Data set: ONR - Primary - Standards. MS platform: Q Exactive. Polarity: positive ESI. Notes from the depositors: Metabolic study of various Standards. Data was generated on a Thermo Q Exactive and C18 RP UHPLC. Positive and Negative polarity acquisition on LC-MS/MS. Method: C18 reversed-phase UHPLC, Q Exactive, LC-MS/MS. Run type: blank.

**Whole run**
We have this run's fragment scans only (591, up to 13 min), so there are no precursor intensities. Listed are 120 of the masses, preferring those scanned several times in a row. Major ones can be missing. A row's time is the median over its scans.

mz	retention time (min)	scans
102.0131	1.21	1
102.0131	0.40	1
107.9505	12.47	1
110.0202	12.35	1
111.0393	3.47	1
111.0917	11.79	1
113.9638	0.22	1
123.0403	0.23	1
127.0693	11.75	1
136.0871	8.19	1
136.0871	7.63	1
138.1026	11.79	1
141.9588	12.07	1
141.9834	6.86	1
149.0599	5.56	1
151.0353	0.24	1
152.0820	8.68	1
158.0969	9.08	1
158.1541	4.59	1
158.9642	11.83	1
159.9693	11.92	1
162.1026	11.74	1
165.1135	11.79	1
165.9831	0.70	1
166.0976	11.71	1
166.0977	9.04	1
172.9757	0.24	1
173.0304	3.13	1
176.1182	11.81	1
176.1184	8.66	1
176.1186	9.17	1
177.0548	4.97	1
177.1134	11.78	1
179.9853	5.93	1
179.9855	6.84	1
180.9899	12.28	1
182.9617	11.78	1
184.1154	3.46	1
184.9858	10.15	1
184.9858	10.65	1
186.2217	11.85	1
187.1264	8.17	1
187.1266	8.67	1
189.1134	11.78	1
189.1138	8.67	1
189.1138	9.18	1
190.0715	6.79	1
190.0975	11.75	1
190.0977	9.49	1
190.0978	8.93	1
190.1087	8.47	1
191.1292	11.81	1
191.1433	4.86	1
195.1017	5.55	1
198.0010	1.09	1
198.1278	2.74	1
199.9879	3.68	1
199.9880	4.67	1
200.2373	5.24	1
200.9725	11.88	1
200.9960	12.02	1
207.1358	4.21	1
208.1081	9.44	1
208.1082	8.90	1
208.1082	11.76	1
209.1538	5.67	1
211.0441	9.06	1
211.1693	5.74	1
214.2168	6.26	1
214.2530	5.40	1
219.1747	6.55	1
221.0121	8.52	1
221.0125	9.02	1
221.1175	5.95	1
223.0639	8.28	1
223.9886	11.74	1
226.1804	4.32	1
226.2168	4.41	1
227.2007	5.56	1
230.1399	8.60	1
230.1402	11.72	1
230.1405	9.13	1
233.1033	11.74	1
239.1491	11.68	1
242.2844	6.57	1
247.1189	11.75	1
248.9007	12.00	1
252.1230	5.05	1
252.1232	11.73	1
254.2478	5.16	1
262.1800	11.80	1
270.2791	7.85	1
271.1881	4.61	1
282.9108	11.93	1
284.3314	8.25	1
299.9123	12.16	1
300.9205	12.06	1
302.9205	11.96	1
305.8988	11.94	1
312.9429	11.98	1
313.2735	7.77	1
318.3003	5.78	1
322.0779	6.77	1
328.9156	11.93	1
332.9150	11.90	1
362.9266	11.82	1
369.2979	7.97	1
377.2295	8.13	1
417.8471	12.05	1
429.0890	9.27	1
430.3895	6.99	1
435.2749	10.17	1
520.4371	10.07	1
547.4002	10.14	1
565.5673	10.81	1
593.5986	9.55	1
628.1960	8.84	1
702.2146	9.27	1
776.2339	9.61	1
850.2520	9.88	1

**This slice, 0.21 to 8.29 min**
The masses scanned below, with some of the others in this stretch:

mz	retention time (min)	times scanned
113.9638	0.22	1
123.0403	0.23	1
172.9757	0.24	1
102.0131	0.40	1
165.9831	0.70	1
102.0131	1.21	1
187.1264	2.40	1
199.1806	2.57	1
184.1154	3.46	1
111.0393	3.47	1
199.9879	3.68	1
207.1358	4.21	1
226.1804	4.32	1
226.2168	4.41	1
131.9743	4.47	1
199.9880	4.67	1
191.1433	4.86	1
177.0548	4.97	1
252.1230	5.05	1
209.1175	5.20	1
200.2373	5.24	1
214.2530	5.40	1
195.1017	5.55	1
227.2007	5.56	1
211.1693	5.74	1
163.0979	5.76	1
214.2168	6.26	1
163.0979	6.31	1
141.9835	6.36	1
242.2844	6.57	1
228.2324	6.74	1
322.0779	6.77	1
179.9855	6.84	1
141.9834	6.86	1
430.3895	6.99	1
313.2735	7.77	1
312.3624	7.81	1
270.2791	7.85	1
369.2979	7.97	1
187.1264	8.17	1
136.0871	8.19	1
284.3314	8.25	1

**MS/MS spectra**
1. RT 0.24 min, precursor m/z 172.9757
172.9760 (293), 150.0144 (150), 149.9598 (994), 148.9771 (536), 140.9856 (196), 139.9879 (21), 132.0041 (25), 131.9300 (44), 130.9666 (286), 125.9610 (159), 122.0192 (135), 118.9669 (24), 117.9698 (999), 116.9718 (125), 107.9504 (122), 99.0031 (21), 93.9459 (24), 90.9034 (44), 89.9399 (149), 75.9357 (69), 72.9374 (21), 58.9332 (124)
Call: Reads as inorganic or metal-containing ion.

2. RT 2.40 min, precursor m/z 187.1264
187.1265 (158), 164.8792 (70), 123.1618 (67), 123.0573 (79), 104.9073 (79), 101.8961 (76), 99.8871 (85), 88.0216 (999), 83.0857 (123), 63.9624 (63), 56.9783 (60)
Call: Candidate ion formulas, none certain: C9H19N2S+ 0.24.

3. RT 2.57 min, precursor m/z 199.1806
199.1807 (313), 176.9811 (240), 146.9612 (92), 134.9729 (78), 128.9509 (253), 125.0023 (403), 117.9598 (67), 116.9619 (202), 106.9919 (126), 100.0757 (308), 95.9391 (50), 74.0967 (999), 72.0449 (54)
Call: Ion formula probably C11H23N2O+.
Annotated peaks:
- 72.0449 C3H6NO+
- 74.0967 C4H12N+
- 100.0757 C5H10NO+ (loss of C6H13N)
- 199.1807 C11H23N2O+ (precursor)
Chance of each structure for C11H22N2O [M+H]+:
- 0.20 3-cyclohexyl-1,1-diethylurea, CCN(CC)C(=O)NC1CCCCC1
- 0.80 other

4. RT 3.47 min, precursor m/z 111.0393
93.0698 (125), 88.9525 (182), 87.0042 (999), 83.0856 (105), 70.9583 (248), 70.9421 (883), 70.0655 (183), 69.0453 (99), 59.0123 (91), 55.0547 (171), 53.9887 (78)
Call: Not annotated.

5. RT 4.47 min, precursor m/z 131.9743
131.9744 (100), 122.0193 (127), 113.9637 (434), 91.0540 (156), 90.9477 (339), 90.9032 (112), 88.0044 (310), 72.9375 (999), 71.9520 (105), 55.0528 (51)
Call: Reads as inorganic or metal-containing ion.

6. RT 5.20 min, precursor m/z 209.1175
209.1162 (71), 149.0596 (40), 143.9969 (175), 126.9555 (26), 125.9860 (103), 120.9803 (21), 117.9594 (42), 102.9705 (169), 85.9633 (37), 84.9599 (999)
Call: Ion formula probably C12H17O3+. This spectrum alone may not be enough to confirm it. Much of the strong signal is not assigned to this ion.

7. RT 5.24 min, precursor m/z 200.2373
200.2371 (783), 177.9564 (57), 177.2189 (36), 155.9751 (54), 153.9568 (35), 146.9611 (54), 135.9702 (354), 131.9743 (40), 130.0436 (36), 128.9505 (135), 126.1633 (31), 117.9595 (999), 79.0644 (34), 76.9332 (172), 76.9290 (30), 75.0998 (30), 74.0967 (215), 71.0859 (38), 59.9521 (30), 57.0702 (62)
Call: Ion formula probably C13H30N+. Much of the strong signal is not assigned to this ion.

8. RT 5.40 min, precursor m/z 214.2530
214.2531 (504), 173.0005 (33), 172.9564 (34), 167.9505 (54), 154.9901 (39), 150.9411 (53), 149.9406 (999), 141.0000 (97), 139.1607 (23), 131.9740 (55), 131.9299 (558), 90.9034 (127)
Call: Ion formula probably C14H32N+. Much of the strong signal is not assigned to this ion.

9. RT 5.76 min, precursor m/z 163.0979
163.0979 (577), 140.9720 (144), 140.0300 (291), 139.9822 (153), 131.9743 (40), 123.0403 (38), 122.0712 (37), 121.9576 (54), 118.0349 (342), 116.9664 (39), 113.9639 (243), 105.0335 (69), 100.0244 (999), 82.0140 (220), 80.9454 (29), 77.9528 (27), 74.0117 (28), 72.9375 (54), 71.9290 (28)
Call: Ion formula probably C8H11N4+. This spectrum alone may not be enough to confirm it. Much of the strong signal is not assigned to this ion.

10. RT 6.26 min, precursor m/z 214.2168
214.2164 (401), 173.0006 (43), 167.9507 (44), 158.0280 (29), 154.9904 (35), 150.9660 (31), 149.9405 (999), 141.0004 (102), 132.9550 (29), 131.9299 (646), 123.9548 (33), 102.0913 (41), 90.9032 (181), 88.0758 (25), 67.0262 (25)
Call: Reads as inorganic or metal-containing ion.

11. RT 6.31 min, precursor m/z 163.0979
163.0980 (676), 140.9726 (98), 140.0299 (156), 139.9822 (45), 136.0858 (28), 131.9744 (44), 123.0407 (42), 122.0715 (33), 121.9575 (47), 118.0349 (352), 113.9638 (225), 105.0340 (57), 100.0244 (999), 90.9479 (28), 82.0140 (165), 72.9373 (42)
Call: Ion formula probably C8H11N4+. This spectrum alone may not be enough to confirm it. Much of the strong signal is not assigned to this ion.

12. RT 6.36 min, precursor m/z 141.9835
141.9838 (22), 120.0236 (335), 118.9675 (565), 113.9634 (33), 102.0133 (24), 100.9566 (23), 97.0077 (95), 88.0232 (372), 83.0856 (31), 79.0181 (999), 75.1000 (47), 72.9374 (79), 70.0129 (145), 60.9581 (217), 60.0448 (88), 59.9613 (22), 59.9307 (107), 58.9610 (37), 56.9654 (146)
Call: No confident match or formula.

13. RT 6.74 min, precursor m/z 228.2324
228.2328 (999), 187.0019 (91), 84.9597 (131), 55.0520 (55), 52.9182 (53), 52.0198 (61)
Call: Composition C14H30NO+; not identified further. This scan alone may not settle the call.

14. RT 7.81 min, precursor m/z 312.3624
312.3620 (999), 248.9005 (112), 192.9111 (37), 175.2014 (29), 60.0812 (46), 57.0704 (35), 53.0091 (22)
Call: No annotation.

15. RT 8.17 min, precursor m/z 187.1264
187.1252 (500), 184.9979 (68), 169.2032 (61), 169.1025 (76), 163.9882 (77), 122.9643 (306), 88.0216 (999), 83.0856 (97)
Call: Ion formula probably C9H19N2S+. This spectrum alone may not be enough to confirm it.
Annotated peaks:
- 83.0856 C6H11+
- 88.0216 C3H6NS+ (loss of C6H13N)
- 187.1252 C9H19N2S+ (precursor)
Chance of each structure for C9H18N2S [M+H]+:
- 0.38 3-cyclohexyl-1,1-dimethylthiourea, CN(C)C(=S)NC1CCCCC1
- 0.62 other

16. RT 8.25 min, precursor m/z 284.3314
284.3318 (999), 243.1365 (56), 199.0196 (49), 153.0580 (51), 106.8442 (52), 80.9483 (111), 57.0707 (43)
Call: Composition C19H42N+; not identified further. This scan alone may not settle the call.

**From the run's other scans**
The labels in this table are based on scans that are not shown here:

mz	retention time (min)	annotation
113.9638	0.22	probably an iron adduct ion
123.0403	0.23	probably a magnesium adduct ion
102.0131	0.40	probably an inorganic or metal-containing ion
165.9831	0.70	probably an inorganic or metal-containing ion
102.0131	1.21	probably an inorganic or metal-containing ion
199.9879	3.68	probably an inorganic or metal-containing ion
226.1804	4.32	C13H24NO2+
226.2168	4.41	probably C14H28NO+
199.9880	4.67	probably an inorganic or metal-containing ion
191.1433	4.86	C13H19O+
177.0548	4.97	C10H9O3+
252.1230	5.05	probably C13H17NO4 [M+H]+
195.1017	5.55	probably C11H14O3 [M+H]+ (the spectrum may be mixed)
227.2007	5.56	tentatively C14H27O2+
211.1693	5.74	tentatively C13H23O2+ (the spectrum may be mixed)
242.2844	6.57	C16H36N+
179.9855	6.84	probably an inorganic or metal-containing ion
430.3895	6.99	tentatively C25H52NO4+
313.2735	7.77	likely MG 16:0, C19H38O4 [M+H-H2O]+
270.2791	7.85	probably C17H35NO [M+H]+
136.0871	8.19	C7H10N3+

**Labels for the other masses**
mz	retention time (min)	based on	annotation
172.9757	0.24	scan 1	probably an inorganic or metal-containing ion
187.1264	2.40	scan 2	not assigned
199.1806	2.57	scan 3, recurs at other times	tentatively C11H23N2O+ (perhaps background, or a peak's tail)
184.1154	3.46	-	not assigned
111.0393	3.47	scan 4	not assigned
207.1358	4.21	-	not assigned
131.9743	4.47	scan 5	probably an inorganic or metal-containing ion
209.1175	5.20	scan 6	tentatively C12H17O3+ (the spectrum may be mixed)
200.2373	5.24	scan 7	tentatively C13H30N+ (the spectrum may be mixed)
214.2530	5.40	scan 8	tentatively C14H32N+ (the spectrum may be mixed)
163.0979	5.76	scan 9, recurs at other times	tentatively C8H11N4+ (the spectrum may be mixed) (perhaps background, or a peak's tail)
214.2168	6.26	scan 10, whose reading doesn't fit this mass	not assigned
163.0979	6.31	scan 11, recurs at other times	tentatively C8H11N4+ (the spectrum may be mixed) (perhaps background, or a peak's tail)
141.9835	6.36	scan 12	not assigned
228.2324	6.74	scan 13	probably C14H30NO+
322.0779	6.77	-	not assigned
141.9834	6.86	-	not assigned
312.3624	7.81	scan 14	not assigned
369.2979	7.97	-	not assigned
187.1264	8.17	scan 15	tentatively C9H19N2S+
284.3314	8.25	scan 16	probably C19H42N+